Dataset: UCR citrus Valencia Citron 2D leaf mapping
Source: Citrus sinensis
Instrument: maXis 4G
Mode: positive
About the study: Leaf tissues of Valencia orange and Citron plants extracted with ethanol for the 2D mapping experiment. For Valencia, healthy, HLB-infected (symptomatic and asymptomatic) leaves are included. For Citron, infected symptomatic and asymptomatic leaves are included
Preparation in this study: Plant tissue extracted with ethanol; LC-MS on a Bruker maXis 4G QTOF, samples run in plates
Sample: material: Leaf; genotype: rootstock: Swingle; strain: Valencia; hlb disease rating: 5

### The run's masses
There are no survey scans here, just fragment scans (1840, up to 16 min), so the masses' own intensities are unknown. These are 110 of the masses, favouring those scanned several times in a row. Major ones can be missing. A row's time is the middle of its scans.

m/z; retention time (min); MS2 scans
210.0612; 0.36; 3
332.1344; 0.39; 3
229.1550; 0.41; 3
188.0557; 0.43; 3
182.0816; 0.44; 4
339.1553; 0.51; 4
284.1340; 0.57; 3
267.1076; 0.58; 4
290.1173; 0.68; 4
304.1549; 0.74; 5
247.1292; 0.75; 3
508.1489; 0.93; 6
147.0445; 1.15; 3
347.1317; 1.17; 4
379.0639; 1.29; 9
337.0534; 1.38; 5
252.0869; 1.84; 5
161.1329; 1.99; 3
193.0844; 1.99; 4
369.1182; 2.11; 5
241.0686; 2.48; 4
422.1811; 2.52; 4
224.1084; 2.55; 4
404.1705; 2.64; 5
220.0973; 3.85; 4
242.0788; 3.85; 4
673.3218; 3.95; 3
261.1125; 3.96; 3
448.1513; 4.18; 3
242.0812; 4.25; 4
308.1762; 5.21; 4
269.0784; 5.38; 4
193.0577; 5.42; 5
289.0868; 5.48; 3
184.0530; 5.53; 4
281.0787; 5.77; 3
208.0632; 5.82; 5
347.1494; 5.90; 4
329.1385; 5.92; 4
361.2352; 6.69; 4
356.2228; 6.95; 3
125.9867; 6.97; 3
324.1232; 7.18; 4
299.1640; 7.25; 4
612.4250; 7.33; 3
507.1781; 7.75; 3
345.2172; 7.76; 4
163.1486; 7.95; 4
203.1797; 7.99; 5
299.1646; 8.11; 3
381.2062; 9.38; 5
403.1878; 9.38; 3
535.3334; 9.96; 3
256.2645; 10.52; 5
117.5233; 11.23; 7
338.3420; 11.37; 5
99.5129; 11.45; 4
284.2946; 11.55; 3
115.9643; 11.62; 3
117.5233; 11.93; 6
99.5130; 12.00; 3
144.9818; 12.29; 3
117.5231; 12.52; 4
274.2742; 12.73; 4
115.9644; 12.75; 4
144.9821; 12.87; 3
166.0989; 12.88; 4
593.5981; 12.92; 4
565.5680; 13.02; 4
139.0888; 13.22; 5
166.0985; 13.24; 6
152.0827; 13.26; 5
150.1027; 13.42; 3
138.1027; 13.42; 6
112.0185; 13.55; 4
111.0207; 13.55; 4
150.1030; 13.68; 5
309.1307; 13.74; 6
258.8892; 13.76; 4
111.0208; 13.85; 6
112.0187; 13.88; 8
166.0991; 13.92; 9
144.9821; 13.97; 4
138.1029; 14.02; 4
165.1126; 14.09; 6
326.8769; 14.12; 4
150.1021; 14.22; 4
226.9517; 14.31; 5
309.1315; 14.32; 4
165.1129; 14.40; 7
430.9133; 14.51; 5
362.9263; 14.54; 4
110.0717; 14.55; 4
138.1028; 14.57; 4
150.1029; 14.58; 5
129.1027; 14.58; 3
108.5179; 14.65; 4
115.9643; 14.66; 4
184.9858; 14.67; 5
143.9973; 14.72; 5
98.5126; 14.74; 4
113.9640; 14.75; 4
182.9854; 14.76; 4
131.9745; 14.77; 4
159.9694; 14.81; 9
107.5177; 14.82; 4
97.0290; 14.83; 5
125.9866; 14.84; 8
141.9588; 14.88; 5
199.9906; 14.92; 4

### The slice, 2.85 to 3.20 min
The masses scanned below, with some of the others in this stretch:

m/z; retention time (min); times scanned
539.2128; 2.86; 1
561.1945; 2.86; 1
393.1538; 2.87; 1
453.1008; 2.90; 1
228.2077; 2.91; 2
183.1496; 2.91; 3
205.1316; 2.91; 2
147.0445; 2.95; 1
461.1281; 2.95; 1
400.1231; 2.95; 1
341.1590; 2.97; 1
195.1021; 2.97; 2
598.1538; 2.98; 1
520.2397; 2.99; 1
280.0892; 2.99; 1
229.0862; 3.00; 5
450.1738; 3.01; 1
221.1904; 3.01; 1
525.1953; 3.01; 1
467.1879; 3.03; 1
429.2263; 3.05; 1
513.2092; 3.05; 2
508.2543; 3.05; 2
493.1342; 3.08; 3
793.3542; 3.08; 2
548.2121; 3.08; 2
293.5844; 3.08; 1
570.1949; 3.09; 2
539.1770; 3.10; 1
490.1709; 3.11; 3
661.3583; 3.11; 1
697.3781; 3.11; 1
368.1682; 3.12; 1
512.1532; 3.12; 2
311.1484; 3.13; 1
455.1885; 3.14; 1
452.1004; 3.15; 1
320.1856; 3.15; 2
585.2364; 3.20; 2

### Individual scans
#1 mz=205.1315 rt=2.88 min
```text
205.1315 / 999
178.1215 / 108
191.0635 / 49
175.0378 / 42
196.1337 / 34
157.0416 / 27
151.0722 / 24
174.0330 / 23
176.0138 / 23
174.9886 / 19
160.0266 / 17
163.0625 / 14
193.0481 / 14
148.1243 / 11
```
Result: Tentative composition C10H18N2NaO+. This scan alone may not settle the call.

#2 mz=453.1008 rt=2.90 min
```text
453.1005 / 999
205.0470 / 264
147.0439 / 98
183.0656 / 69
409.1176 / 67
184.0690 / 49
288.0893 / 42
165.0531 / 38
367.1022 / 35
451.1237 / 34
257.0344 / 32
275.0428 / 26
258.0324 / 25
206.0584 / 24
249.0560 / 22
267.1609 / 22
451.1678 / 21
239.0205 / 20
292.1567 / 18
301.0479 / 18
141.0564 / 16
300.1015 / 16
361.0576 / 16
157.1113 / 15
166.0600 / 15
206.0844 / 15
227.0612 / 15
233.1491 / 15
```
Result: Tentative composition C18H22NaO12+. (p = 0.63).
Peak formulas, by exact mass:
147.0439: C9H7O2+
165.0531: C7H10NaO3+
183.0656: C9H11O4+
205.0470: C9H10NaO4+
367.1022: C17H19O9+ (CH3NaO3 lost)
453.1005: precursor

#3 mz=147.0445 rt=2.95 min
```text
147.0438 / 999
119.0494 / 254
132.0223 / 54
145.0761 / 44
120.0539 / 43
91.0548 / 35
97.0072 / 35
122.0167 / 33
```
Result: Tentative composition C9H7O2+. (p = 0.89).
Peak formulas, by exact mass:
91.0548: C7H7+ (C2O2 lost)
119.0494: C8H7O+ (CO lost)
147.0438: precursor

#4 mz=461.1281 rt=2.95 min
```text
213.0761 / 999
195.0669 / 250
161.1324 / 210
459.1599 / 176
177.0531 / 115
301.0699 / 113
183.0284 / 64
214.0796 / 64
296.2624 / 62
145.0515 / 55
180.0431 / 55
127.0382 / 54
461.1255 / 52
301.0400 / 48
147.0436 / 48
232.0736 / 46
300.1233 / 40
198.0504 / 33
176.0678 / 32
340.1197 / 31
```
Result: Likely formula C19H24O13 ([M+H]+, ion C19H25O13+). This scan alone may not settle the call. (p = 0.84).
Peak formulas, by exact mass:
127.0382: C6H7O3+
147.0436: C9H7O2+
161.1324: C12H17+
183.0284: C8H7O5+
213.0761: C10H13O5+
301.0400: C8H13O12+
301.0699: C16H13O6+
461.1255: precursor

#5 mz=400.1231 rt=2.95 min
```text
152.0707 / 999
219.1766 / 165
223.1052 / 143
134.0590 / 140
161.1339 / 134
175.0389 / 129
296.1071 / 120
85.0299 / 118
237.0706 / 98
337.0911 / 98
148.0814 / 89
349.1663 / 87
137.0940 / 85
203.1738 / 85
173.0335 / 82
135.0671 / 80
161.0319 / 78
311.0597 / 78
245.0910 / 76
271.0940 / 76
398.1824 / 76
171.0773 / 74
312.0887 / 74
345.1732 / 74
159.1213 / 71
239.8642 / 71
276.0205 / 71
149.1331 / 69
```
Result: Likely formula C17H21NO10 ([M+H]+, ion C17H22NO10+). This scan alone may not settle the call. (p = 0.84).
Chance of each structure for C17H21NO10 [M+H]+:
CNc1ccccc1C(=O)OC1OC(COC(=O)CC(=O)O)C(O)C(O)C1O (in silico) 0.11
none of these 0.89
Peak formulas, by exact mass:
149.1331: C11H17+
152.0707: C8H10NO2+
175.0389: C10H7O3+
337.0911: C16H17O8+ (CH5NO2 lost)

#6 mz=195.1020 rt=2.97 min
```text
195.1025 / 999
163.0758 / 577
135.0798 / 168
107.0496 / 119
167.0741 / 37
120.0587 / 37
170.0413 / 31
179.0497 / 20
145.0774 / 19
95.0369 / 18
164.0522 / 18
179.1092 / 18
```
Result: Likely formula C11H14O3 ([M+H]+, ion C11H15O3+). This scan alone may not settle the call. (p = 0.84).
Chance of each structure for C11H14O3 [M+H]+:
2,6-Dimethoxy-4-(1-propenyl)phenol, CC=Cc1cc(OC)c(O)c(OC)c1 0.22
COC(=O)C1=CC(=O)C2CCCCC12 0.12
COC(=O)c1coc2c1C(C)CCC2 0.11
none of these 0.55
Peak formulas, by exact mass:
107.0496: C7H7O+ (C4H8O2 lost)
135.0798: C9H11O+ (C2H4O2 lost)
163.0758: C10H11O2+ (CH4O lost)
195.1025: precursor

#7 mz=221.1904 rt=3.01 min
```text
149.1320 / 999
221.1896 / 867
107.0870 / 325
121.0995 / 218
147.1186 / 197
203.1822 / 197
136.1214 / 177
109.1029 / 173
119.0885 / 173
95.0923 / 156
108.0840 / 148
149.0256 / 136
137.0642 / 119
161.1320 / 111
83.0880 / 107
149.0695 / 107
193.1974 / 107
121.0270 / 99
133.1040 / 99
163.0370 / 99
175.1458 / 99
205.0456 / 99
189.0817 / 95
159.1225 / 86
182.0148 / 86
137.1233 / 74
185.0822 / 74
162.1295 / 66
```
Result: The ion is C15H25O+.

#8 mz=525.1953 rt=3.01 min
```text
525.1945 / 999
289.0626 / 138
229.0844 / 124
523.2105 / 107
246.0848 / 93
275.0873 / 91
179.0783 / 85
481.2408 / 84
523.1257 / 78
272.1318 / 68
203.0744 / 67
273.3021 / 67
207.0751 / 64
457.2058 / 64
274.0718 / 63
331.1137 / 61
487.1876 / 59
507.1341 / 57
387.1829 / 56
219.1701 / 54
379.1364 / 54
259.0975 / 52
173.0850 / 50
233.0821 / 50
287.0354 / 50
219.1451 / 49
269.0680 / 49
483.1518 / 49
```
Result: Tentative composition C23H34NaO12+. This scan alone may not settle the call.

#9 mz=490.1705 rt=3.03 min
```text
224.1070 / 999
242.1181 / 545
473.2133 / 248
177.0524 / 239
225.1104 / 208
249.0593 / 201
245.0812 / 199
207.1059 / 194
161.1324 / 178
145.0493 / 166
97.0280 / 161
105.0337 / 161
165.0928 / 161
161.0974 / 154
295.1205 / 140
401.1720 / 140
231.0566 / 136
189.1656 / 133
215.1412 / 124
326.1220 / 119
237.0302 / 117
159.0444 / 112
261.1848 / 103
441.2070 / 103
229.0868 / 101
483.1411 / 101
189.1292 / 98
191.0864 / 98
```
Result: Likely formula C24H27NO10 ([M+H]+, ion C24H28NO10+). This scan alone may not settle the call. (p = 0.75).
Chance of each structure for C24H27NO10 [M+H]+:
O=C(O)CC(=O)OCC1OC(OC(CNC(=O)c2ccccc2)c2ccccc2)C(O)C(O)C1O (in silico) 0.16
none of these 0.84
Peak formulas, by exact mass:
97.0280: C5H5O2+
105.0337: C7H5O+
145.0493: C6H9O4+
159.0444: C10H7O2+
161.1324: C12H17+
191.0864: C15H11+
224.1070: C15H14NO+
229.0868: C14H13O3+
242.1181: C15H16NO2+
245.0812: C14H13O4+
295.1205: C18H17NO3+•

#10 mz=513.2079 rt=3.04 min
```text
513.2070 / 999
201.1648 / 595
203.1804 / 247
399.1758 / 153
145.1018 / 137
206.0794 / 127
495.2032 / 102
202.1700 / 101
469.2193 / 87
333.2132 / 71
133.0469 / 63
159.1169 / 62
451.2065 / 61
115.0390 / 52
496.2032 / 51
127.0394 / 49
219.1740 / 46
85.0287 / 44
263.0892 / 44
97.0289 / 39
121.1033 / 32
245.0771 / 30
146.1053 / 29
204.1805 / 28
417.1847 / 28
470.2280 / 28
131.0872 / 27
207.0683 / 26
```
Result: Losses from the precursor: CO2 to 469.2193. By mass alone: 159.1169 C12H15+, 145.1018 C11H13+, 127.0394 C6H7O3+, 115.0390 C5H7O3+, 97.0289 C5H5O2+, 85.0287 C4H5O2+. Formula candidates: C19H39NaO12P+, score 0.26. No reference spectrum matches.

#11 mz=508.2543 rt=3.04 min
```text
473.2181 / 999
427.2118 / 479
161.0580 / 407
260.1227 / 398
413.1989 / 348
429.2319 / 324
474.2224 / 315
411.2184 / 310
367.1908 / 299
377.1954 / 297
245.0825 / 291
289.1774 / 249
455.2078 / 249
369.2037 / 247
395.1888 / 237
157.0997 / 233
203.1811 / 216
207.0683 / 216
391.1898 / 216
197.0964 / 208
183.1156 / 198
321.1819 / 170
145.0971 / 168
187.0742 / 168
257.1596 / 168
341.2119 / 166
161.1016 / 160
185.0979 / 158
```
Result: Tentative composition C26H38NO9+.

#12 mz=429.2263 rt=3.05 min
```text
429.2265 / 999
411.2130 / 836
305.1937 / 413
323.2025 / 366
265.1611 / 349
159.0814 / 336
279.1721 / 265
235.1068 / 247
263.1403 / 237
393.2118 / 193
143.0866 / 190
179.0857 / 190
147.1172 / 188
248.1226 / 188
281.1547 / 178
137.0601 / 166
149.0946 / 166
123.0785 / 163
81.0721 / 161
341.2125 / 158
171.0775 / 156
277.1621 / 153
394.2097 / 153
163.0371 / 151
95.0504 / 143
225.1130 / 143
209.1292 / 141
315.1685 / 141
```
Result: Tentative composition C25H33O6+. This scan alone may not settle the call.

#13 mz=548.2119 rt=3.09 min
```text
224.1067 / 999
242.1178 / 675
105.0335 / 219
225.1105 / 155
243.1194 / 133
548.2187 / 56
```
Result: Tentative composition C27H34NO11+. This scan alone may not settle the call. (p = 0.80).
Peak formulas, by exact mass:
105.0335: C7H5O+
224.1067: C15H14NO+
242.1178: C15H16NO2+
548.2187: precursor

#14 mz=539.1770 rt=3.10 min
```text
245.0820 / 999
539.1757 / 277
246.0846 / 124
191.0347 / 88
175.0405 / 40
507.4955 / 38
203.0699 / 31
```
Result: Tentative composition C25H31O13+. This scan alone may not settle the call. (p = 0.90).
Peak formulas, by exact mass:
191.0347: C10H7O4+
245.0820: C14H13O4+
539.1757: precursor

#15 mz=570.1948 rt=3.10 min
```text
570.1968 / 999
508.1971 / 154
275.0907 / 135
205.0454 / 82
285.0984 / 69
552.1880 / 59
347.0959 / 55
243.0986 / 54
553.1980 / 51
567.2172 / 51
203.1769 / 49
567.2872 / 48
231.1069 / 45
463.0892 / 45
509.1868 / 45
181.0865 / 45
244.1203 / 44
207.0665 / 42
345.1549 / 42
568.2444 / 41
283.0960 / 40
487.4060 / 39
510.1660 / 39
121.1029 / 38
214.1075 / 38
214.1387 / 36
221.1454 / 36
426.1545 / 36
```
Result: Tentative composition C27H33NNaO11+. This ion alone may not settle the call.

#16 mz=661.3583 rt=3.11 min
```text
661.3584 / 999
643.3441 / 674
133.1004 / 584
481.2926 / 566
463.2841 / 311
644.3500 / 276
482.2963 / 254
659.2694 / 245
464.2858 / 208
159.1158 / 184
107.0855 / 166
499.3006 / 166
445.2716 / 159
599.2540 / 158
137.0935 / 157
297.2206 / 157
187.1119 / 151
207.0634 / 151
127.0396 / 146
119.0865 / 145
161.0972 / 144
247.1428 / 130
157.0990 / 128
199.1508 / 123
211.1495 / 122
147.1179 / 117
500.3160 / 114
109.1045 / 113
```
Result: Tentative composition C36H53O11+. This scan alone may not settle the call.

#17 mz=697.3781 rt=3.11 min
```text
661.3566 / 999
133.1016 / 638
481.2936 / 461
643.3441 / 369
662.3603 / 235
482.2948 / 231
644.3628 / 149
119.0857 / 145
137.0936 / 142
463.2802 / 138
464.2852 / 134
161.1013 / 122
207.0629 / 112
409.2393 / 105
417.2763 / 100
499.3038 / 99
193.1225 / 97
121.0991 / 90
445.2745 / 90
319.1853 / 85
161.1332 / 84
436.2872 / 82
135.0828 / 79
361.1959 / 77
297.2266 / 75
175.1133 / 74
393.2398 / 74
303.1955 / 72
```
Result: Tentative composition C36H57O13+. This scan alone may not settle the call.

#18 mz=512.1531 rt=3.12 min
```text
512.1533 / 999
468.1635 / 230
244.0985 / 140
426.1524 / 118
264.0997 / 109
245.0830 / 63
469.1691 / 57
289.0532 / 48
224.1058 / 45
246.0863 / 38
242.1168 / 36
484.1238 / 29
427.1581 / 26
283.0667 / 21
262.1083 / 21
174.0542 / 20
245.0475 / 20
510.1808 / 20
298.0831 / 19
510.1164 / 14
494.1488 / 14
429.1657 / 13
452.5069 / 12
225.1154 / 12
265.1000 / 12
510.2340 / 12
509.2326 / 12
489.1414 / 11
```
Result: Appears at about the same time as scan 9, and the two masses fit one molecule, C24H27NO10, as [M+H]+ there and [M+Na]+ here. That would make the ion C24H27NNaO10+.
Peak formulas, by exact mass:
224.1058: C13H15NNaO+
245.0830: C17H11NO+•
246.0863: C12H15NaO4+•
262.1083: C14H16NO4+
264.0997: C15H15NNaO2+
283.0667: C9H15O10+
289.0532: C9H14NaO9+
298.0831: C18H13NNaO2+
426.1524: C21H25NNaO7+ (C3H2O3 lost)
468.1635: C23H27NNaO8+ (CO2 lost)
484.1238: C22H23NNaO10+ (C2H4 lost)
512.1533: precursor

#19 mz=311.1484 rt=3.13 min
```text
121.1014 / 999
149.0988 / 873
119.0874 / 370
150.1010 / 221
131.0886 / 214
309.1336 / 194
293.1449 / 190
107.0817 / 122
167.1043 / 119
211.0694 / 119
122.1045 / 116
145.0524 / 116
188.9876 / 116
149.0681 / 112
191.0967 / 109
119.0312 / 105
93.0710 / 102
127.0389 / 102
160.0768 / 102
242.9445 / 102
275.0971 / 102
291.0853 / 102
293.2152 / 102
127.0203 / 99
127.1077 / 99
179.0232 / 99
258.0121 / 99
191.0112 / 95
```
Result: The ion is C16H23O6+. This scan alone may not settle the call. Much of the strong signal is not assigned to this ion.

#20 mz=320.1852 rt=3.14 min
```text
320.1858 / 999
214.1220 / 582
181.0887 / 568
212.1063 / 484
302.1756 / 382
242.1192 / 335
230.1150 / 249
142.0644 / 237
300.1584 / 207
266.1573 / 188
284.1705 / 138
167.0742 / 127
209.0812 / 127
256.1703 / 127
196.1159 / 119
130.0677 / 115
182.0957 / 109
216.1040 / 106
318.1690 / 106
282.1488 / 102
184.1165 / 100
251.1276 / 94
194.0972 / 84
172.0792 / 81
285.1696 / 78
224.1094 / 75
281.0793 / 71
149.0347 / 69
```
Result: Tentative composition C18H26NO4+. This scan alone may not settle the call.

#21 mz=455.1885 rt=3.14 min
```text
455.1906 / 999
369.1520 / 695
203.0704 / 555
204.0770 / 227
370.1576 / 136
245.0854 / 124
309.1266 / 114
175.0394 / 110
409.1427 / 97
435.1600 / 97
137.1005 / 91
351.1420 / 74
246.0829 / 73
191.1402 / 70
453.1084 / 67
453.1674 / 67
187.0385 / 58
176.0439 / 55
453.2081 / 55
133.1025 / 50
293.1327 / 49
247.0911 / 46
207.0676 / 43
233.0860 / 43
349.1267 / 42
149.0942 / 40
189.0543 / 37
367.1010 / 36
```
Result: Likely formula C20H32O10 ([M+Na]+, ion C20H32NaO10+). This scan alone may not settle the call. (p = 0.76).
Peak formulas, by exact mass:
149.0942: C8H14NaO+
175.0394: C10H7O3+
187.0385: C11H7O3+
189.0543: C11H9O3+
191.1402: C11H20NaO+
203.0704: C12H11O3+
349.1267: C16H22NaO7+
351.1420: C16H24NaO7+
367.1010: C15H20NaO9+ (C5H12O lost)
369.1520: C16H26NaO8+ (C4H6O2 lost)
455.1906: precursor

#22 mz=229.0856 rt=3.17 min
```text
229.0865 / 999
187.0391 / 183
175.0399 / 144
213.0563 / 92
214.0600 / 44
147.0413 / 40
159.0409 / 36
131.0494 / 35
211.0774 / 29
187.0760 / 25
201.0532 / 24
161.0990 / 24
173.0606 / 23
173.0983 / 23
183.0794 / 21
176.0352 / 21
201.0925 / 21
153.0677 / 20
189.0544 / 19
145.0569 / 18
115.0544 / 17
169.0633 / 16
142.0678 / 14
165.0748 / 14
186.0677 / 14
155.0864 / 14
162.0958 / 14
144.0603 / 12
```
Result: Likely formula C14H12O3 ([M+H]+, ion C14H13O3+). (p = 0.80). Class: Coumarins and derivatives. This scan alone may not settle the call.
Chance of each structure for C14H12O3 [M+H]+:
Seselin, CC1(C)C=Cc2c(ccc3ccc(=O)oc23)O1 0.08
angenomalin, C=C(C)C1Cc2c(ccc3ccc(=O)oc23)O1 0.07
none of these 0.85
Peak formulas, by exact mass:
115.0544: C9H7+
131.0494: C9H7O+ (C5H6O2 lost)
155.0864: C12H11+ (C2H2O3 lost)
173.0606: C11H9O2+ (C3H4O lost)
175.0399: C10H7O3+ (C4H6 lost)
187.0391: C11H7O3+ (C3H6 lost)
187.0760: C12H11O2+ (C2H2O lost)
189.0544: C11H9O3+ (C3H4 lost)
229.0865: precursor

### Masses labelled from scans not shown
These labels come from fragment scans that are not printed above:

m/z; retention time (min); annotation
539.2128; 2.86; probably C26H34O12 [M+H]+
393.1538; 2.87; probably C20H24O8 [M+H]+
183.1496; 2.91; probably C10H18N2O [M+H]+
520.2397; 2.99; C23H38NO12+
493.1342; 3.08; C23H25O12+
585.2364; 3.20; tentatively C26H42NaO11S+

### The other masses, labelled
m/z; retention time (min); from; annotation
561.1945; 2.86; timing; probably [M+Na]+ of the molecule that gives 539.2128 (C26H34O12)
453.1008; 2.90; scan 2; tentatively C18H22NaO12+
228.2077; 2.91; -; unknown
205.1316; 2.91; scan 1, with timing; probably [M+Na]+ of the molecule that gives 183.1496 (C10H18N2O)
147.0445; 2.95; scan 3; tentatively C9H7O2+
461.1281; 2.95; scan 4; probably C19H24O13 [M+H]+
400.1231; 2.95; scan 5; probably C17H21NO10 [M+H]+
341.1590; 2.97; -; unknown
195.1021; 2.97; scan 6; probably C11H14O3 [M+H]+
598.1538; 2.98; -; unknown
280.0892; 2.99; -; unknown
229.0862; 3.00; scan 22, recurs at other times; probably C14H12O3 [M+H]+ (perhaps background, or a peak's tail)
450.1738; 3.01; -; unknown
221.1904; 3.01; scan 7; probably C15H25O+
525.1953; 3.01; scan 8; tentatively C23H34NaO12+
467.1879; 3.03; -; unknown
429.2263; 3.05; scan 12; tentatively C25H33O6+
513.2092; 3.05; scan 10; unknown
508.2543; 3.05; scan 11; tentatively C26H38NO9+
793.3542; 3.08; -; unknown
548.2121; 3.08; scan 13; tentatively C27H34NO11+
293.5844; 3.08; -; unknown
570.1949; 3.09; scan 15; tentatively C27H33NNaO11+
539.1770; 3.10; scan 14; tentatively C25H31O13+
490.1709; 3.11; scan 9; probably C24H27NO10 [M+H]+
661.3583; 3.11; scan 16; tentatively C36H53O11+
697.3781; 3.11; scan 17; tentatively C36H57O13+
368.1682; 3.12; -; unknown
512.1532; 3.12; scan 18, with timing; probably [M+Na]+ of the molecule that gives 490.1709 (C24H27NO10)
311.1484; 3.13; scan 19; probably C16H23O6+ (the spectrum may be mixed)
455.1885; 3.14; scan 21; probably C20H32O10 [M+Na]+
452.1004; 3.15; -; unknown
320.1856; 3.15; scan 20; tentatively C18H26NO4+

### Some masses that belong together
- At 2.86 min, 2 masses probably come from one molecule, C26H34O12: 539.2128 [M+H]+ and 561.1945 [M+Na]+.
- At 2.91 min, 2 masses probably come from one molecule, C10H18N2O: 183.1496 [M+H]+ and 205.1316 [M+Na]+.
- At 3.11 min, 2 masses probably come from one molecule, C24H27NO10: 490.1709 [M+H]+ and 512.1532 [M+Na]+.